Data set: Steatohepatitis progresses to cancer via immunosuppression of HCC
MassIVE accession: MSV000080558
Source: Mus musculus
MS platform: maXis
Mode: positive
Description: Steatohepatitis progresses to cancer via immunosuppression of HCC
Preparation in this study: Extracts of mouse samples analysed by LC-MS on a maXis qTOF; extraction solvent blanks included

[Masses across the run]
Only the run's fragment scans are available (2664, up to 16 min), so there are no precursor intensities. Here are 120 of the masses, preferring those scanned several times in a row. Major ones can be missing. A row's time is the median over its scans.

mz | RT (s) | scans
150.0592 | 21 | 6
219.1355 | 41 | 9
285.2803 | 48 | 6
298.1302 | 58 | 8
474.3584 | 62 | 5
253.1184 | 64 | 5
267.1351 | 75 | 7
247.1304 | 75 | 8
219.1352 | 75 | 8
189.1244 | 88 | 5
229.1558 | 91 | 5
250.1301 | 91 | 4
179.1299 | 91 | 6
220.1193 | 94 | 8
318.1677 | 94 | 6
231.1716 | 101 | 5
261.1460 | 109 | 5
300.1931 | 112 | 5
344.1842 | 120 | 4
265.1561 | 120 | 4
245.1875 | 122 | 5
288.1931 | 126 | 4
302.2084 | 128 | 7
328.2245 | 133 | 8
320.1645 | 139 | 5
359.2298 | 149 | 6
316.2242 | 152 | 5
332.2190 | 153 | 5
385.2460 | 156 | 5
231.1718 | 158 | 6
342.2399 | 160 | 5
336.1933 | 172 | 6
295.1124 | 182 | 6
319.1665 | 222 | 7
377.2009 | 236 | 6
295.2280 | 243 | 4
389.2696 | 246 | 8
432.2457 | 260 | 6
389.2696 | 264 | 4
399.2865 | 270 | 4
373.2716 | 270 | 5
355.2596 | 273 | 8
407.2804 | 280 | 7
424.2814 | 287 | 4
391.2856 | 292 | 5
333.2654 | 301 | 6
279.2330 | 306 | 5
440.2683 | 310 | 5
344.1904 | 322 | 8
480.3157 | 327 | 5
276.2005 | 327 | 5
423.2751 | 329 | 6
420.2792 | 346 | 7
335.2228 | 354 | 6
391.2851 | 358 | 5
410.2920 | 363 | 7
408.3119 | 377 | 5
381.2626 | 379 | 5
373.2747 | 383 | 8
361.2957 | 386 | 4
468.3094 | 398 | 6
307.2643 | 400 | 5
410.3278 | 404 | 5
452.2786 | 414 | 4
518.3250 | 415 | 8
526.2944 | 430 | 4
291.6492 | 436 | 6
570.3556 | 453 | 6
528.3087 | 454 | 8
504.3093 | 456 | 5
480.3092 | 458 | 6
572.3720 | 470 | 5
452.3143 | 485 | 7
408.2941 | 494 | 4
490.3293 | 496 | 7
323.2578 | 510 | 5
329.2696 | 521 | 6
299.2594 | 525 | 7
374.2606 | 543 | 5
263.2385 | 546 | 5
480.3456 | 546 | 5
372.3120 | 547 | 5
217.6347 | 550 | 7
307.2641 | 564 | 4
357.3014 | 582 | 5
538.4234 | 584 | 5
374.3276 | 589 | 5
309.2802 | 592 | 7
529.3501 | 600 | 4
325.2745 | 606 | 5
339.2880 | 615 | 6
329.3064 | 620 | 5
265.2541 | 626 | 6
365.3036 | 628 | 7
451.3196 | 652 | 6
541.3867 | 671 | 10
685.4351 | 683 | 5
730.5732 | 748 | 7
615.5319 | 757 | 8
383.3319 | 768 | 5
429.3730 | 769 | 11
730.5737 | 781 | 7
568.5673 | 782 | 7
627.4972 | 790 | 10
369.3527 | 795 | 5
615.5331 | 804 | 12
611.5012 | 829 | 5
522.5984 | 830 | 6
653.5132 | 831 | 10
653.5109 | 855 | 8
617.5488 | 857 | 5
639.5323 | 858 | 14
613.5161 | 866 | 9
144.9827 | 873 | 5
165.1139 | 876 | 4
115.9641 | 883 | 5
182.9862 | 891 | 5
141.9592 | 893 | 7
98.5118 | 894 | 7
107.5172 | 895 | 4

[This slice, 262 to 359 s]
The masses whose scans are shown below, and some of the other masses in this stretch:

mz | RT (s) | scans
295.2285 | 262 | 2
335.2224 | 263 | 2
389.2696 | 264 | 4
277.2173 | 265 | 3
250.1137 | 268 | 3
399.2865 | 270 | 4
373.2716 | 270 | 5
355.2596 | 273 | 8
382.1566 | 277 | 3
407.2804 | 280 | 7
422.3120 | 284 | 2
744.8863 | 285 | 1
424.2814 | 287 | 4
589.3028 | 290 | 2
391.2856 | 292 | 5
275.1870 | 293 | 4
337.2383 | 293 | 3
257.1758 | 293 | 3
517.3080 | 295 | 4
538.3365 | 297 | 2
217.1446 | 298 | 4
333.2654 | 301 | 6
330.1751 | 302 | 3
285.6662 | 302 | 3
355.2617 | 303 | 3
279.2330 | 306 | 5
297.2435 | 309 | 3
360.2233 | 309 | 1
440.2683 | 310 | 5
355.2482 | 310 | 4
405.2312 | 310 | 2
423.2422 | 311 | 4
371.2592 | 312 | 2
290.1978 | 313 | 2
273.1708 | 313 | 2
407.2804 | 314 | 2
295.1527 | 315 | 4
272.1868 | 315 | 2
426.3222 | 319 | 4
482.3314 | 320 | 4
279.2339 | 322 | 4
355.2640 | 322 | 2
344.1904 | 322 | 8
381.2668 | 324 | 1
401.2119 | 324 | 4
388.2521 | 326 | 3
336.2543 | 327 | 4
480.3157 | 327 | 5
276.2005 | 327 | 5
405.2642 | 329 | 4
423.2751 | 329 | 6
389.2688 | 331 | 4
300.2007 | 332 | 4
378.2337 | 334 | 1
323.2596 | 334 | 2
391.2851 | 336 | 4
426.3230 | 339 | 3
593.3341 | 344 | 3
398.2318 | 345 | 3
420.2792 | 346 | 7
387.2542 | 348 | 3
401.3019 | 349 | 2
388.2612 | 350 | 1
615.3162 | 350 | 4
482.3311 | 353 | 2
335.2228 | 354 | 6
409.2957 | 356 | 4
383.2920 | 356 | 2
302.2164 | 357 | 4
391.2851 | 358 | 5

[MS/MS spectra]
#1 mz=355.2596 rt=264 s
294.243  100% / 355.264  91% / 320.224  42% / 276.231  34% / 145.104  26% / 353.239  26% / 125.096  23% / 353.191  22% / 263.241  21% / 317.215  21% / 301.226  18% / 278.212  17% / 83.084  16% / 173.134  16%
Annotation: Losses from the precursor: H2O + NH3 to 320.224, 3 H2O to 301.226. Ranked ion formulas (unconfirmed): C19H35N2O4+, score 0.15. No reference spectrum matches.

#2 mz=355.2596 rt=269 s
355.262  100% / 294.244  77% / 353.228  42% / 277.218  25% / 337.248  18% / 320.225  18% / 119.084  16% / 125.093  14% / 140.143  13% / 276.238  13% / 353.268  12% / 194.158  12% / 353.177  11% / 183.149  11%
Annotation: Ion formula probably C19H35N2O4+. (p = 0.59).
Peaks:
  119.084 = C9H11+
  140.143 = C9H18N+
  183.149 = C10H19N2O+
  277.218 = C18H29O2+ loss of CH6N2O2
  294.244 = C18H32NO2+ loss of CH3NO2
  320.225 = C19H30NO3+ loss of H2O + NH3
  337.248 = C19H33N2O3+ loss of H2O
  355.262 = C19H35N2O4+ (precursor)

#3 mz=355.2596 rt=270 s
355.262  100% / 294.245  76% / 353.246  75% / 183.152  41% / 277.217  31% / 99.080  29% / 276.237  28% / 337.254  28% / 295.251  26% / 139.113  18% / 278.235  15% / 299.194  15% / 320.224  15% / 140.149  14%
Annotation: Losses from the precursor: H2O + NH3 to 320.224. No formula scored well. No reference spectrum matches.

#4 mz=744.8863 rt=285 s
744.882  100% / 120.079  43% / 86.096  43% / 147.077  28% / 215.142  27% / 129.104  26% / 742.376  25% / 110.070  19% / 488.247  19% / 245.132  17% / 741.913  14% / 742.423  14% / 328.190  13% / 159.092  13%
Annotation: Small ions: 129.104 C6H13N2O+, 86.096 C5H12N+. Often a marker: 86.096 (leucine or isoleucine immonium); isomers are possible. No formula scored well. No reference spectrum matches.

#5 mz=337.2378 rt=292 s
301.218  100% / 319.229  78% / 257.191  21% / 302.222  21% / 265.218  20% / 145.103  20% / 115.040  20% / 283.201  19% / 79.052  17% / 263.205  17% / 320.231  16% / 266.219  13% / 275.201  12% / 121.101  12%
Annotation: Composition C20H33O4+; not identified further. (p = 1.00).
Peaks:
  115.040 = C5H7O3+
  121.101 = C9H13+
  145.103 = C11H13+
  257.191 = C18H25O+
  265.218 = C17H29O2+ loss of C3H4O2
  275.201 = C18H27O2+ loss of C2H6O2
  301.218 = C20H29O2+ loss of 2 H2O
  319.229 = C20H31O3+ loss of H2O

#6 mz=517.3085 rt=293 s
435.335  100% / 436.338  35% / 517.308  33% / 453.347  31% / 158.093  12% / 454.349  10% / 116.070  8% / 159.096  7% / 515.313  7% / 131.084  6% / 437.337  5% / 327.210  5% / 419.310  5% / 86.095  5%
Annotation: Ion formula probably C27H46N2NaO4S+. A better scan would help confirm this. (p = 0.80).
Peaks:
  116.070 = C5H10NO2+
  158.093 = C9H13NNa+
  159.096 = C7H15N2S+
  435.335 = C27H44N2NaO+ loss of H2O3S
  453.347 = C27H46N2NaO2+ loss of O2S
  517.308 = C27H46N2NaO4S+ (precursor)

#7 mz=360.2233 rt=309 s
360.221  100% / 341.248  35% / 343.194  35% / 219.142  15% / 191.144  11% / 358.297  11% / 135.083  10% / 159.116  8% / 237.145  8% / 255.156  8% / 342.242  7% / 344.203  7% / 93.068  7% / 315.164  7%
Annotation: Losses from the precursor: C2H7N to 315.164. No formula scored well. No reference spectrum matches.

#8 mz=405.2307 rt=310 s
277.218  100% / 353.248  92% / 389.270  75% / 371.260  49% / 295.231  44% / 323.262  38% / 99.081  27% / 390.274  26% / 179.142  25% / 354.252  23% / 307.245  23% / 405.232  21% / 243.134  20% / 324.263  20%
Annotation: No formula scored well. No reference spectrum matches.

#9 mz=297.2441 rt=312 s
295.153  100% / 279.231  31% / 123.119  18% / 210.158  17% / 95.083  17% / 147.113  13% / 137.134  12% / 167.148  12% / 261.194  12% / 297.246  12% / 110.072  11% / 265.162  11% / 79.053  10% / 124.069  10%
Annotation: Ion formula probably C18H33O3+. Some main peaks are unassigned, so the spectrum may be mixed.

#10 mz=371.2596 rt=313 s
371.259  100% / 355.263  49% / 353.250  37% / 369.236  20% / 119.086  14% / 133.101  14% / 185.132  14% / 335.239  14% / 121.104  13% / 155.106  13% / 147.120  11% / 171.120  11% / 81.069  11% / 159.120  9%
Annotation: Composition C24H35O3+; not identified further.

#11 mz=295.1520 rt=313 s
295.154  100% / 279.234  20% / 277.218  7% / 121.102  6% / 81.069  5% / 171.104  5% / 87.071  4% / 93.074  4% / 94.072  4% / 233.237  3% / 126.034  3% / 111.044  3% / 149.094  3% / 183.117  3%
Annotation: Ion formula probably C14H24NaO5+. This ion alone may not settle the call.

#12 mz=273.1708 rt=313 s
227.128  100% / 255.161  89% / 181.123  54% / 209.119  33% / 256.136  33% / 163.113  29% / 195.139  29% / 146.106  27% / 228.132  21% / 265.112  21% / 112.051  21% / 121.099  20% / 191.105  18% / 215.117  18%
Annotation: C14H25O5+; most likely C14H24O5 as [M+H]+. No structure assigned.

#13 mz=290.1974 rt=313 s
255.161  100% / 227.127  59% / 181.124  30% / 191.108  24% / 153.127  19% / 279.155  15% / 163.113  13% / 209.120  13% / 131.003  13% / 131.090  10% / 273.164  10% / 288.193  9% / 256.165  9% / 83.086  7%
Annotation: Elutes with scan 12, and the two masses fit one molecule, C14H24O5, as [M+H]+ there and [M+NH4]+ here. That would make the ion C14H28NO5+.
Peaks:
  83.086 = C6H11+
  153.127 = C10H17O+
  163.113 = C11H15O+
  181.124 = C11H17O2+
  191.108 = C12H15O2+
  227.127 = C12H19O4+
  255.161 = C14H23O4+ loss of H2O + NH3

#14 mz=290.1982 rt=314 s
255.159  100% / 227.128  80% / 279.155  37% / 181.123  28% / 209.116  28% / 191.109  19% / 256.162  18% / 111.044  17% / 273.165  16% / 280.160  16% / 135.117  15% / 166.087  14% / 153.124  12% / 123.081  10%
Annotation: Appears at about the same time as scan 12, and the two masses fit one molecule, C14H24O5, as [M+H]+ there and [M+NH4]+ here. That would make the ion C14H28NO5+.
Peaks:
  111.044 = C6H7O2+
  123.081 = C8H11O+
  135.117 = C10H15+
  181.123 = C11H17O2+
  191.109 = C12H15O2+
  209.116 = C12H17O3+
  227.128 = C12H19O4+
  255.159 = C14H23O4+ loss of H2O + NH3

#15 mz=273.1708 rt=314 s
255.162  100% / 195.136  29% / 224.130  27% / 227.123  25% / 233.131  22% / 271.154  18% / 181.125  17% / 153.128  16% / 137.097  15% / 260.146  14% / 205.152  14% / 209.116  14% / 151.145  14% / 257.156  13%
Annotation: Ion formula probably C14H25O5+. A better scan would help confirm this. Some main peaks are unassigned, so the spectrum may be mixed.

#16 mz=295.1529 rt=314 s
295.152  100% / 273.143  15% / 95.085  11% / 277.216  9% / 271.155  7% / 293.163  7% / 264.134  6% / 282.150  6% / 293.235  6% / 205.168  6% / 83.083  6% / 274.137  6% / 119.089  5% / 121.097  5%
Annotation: Appears at about the same time as scan 12, and the two masses fit one molecule, C14H24O5, as [M+H]+ there and [M+Na]+ here. The ion is then C14H24NaO5+.

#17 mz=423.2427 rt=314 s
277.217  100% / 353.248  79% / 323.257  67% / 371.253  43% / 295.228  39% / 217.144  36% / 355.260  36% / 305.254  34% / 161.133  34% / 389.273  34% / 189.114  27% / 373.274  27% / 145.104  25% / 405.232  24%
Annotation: Losses from the precursor: H2O to 405.232. No formula scored well. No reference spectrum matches.

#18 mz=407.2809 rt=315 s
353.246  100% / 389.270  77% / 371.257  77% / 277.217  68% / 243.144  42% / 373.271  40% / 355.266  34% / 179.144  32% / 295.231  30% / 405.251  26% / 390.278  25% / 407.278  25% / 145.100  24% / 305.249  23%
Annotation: C24H39O5+; most likely C24H38O5 as [M+H]+. No structure assigned. (p = 0.85).
Possible structures for C24H38O5 [M+H]+ (probability):
  3-alpha-7-beta-12-keto, CC(CCC(=O)O)C1CCC2C3C(O)CC4CC(O)CCC4(C)C3CC(=O)C12C 0.40
  3alpha,12beta-Dihydroxy-11-oxo-5beta-cholan-24-oic Acid, CC(CCC(=O)O)C1CCC2C3CCC4CC(O)CCC4(C)C3C(=O)C(O)C12C 0.09
  CC(CCC(=O)O)C1CCC2C3C(=O)C(O)C4CC(O)CCC4(C)C3CCC12C 0.05
  something else 0.46
Peaks:
  179.144 = C12H19O+
  277.217 = C18H29O2+
  305.249 = C20H33O2+
  353.246 = C24H33O2+ loss of 3 H2O
  371.257 = C24H35O3+ loss of 2 H2O
  389.270 = C24H37O4+ loss of H2O
  407.278 = C24H39O5+ (precursor)

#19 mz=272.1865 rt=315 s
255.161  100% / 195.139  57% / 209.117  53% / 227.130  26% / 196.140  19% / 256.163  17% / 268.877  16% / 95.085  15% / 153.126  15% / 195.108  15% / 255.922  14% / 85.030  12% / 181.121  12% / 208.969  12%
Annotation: Ion formula probably C14H26NO4+. (p = 0.85).
Peaks:
  85.030 = C4H5O2+
  95.085 = C7H11+
  181.121 = C11H17O2+ loss of C3H9NO2
  195.139 = C12H19O2+ loss of C2H7NO2
  209.117 = C12H17O3+
  227.130 = C12H19O4+ loss of C2H7N
  255.161 = C14H23O4+ loss of NH3

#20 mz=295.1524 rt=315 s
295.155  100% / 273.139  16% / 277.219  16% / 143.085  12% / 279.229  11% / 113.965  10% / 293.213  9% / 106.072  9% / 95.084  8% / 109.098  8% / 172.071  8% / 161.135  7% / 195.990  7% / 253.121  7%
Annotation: Appears at about the same time as scan 12, and together they fit one molecule, C14H24O5, as [M+H]+ there and [M+Na]+ here. The ion is then C14H24NaO5+.

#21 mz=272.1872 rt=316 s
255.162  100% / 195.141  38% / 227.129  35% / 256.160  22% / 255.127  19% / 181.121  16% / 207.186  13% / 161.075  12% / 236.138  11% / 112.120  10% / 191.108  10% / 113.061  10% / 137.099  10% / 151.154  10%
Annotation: Ion formula probably C14H26NO4+. This ion alone may not settle the call.

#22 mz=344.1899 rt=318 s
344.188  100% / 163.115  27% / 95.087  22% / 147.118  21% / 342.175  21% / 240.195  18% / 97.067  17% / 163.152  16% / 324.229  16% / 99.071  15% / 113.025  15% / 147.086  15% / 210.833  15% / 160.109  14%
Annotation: Ion formula probably C17H30NO4S+. A better scan would help confirm this.

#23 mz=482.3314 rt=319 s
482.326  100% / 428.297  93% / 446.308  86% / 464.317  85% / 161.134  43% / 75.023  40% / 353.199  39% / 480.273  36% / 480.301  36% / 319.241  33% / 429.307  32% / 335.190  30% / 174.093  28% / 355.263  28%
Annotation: Losses from the precursor: 2 H2O to 446.308, 3 H2O to 428.297. Small ions: 161.134 C12H17+. No formula scored well. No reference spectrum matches.

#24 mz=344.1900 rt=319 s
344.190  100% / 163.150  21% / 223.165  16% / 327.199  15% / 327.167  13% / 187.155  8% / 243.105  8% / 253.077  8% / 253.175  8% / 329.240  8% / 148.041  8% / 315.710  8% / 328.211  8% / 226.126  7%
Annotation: Ion formula probably C17H30NO4S+. A better scan would help confirm this.

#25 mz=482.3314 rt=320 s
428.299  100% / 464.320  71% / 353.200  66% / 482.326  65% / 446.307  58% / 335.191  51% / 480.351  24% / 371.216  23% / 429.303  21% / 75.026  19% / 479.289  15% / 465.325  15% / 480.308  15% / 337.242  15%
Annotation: Tentatively CSCCNC(=O)CCC(C)C1CCC2C3C(O)C(O)C4CC(O)CCC4(C)C3CCC12C or a related isomer (C27H47NO4S, [M+H]+). (p = 0.51). Class: Steroids and steroid derivatives.
Possible structures for C27H47NO4S [M+H]+ (probability):
  CSCCNC(=O)CCC(C)C1CCC2C3C(O)C(O)C4CC(O)CCC4(C)C3CCC12C 0.38
  CSCCNC1CCC2(C)C(C1)CC(O)C1C2CC(O)C2(C)C(C(C)CCC(=O)O)CCC12 0.15
  CSCCNC(=O)CCC(C)C1CCC2C3C(O)CC4CC(O)CCC4(C)C3CC(O)C12C 0.03
  something else 0.44
Peaks:
  75.026 = C3H7S+
  337.242 = C17H37O4S+
  428.299 = C27H42NOS+ loss of 3 H2O
  446.307 = C27H44NO2S+ loss of 2 H2O
  464.320 = C27H46NO3S+ loss of H2O
  482.326 = C27H48NO4S+ (precursor)

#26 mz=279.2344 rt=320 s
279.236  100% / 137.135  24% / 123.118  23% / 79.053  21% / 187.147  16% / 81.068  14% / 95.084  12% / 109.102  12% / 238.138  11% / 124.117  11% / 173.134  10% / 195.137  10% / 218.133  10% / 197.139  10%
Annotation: Small ions: 123.118 C9H15+, 109.102 C8H13+. No formula scored well. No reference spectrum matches.

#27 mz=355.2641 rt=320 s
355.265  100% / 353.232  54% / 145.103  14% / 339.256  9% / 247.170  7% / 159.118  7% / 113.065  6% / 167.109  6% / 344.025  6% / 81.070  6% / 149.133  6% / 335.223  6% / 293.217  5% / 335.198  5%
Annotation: Composition C24H35O2+; not identified further. A better scan would help confirm this.

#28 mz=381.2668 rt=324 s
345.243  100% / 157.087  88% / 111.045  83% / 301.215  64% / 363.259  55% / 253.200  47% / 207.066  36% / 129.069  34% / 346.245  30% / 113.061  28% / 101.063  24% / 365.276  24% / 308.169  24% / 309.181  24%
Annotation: Losses from the precursor: 2 H2O to 345.243. Small ions: 113.061 C6H9O2+. No formula scored well. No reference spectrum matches.

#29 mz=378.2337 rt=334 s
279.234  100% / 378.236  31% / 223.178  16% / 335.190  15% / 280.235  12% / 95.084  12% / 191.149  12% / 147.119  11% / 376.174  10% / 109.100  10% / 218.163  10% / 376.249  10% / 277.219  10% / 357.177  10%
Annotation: No formula scored well. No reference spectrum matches.

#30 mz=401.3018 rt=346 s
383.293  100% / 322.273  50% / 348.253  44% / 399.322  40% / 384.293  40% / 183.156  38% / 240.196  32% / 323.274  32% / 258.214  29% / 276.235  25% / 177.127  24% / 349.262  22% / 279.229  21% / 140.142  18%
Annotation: Losses from the precursor: H2O to 383.293. Ranked ion formulas (unconfirmed): C21H41N2O5+, score 0.64. If right, neutral C21H40N2O5, [M+H]+. Under C21H41N2O5+: assigned product ions: 383.293 C21H39N2O4+, 348.253 C21H34NO3+, 322.273 C20H36NO2+, 279.229 C13H31N2O4+, 276.235 C18H30NO+, 240.196 C14H26NO2+, 177.127 C12H17O+. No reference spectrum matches.

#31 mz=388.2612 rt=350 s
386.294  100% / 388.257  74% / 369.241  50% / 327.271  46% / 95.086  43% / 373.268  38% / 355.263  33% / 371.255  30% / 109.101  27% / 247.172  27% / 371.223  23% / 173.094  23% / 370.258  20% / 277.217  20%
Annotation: Small ions: 109.101 C8H13+, 95.086 C7H11+. No formula scored well. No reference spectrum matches.

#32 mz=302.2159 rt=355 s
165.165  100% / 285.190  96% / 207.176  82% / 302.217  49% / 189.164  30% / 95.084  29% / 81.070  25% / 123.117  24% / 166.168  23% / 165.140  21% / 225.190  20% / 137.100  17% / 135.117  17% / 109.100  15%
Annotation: Composition C16H32NO2S+; not identified further. (p = 0.97).
Peaks:
  81.070 = C6H9+
  109.100 = C8H13+
  123.117 = C9H15+
  135.117 = C10H15+
  165.165 = C12H21+
  189.164 = C14H21+
  207.176 = C14H23O+
  285.190 = C16H29O2S+ loss of NH3
  302.217 = C16H32NO2S+ (precursor)

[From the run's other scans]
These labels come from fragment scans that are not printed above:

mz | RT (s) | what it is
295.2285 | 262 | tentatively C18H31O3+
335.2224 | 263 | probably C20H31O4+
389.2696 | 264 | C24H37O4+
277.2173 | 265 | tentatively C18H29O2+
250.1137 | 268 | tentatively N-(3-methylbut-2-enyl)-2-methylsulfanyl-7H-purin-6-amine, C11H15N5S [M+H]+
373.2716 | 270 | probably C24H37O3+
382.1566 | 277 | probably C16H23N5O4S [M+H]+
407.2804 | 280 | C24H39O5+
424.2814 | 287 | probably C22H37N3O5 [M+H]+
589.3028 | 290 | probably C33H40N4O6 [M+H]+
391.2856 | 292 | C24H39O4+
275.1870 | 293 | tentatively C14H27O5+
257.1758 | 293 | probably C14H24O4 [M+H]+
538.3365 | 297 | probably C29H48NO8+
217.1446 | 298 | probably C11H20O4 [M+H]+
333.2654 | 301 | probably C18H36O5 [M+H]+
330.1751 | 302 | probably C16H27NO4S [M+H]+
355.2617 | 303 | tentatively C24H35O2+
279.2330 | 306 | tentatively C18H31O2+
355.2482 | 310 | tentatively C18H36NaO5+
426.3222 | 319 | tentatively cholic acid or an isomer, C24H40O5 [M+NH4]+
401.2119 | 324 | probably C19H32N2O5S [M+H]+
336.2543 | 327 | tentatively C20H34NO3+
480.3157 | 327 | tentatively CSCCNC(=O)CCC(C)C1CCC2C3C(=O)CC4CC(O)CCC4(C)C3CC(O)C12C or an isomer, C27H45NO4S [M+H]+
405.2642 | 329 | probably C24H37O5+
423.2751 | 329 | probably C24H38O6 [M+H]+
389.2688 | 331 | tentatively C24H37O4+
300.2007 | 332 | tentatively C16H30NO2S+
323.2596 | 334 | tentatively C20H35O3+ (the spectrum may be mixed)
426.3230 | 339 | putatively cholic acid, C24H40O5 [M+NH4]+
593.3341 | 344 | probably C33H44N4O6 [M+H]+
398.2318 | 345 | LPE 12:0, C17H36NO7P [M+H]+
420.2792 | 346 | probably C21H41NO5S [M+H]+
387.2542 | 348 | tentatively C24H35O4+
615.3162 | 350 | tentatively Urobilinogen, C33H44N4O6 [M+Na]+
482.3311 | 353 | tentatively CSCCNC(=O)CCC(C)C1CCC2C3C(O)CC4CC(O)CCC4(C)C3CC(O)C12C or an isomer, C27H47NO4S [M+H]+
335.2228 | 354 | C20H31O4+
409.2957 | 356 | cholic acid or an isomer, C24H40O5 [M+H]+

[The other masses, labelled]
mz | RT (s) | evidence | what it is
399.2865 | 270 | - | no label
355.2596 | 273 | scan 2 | tentatively C19H35N2O4+
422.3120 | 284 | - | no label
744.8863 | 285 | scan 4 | no label
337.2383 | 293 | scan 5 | C20H33O4+
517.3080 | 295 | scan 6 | tentatively C27H46N2NaO4S+
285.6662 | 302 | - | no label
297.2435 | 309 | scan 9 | tentatively C18H33O3+ (the spectrum may be mixed)
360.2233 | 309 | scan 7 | no label
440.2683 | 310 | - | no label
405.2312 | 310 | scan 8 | no label
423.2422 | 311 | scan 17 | no label
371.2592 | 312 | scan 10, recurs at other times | probably C24H35O3+ (perhaps background, or a peak's tail)
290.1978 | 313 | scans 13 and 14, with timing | probably [M+NH4]+ of the molecule that gives 273.1708 (C14H24O5)
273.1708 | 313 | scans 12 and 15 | probably C14H24O5 [M+H]+
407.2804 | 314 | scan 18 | probably C24H38O5 [M+H]+
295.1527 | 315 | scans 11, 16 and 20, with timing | probably [M+Na]+ of the molecule that gives 273.1708 (C14H24O5)
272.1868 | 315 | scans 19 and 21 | tentatively C14H26NO4+
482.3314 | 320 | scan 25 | tentatively CSCCNC(=O)CCC(C)C1CCC2C3C(O)C(O)C4CC(O)CCC4(C)C3CCC12C or an isomer, C27H47NO4S [M+H]+
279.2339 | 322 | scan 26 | no label
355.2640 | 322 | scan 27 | probably C24H35O2+
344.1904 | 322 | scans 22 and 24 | tentatively C17H30NO4S+
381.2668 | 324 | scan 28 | no label
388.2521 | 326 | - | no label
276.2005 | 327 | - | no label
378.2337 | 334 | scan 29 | no label
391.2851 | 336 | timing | probably [M+H-H2O]+ of the molecule that gives 426.3230 (putatively cholic acid)
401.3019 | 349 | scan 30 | no label
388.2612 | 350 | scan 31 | no label
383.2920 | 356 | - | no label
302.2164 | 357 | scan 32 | C16H32NO2S+
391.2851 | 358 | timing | probably [M+H-H2O]+ of the molecule that gives 409.2957 (cholic acid or an isomer)

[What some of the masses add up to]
- At 313 s, 3 masses probably come from one molecule, C14H24O5: 273.1708 [M+H]+, 295.1527 [M+Na]+ and 290.1978 [M+NH4]+.
- At 339 s, 2 masses probably come from one molecule, putatively cholic acid (C24H40O5): 426.3230 [M+NH4]+ and 391.2851 [M+H-H2O]+.
- At 356 s, 2 masses probably come from one molecule, cholic acid or an isomer (C24H40O5): 409.2957 [M+H]+ and 391.2851 [M+H-H2O]+.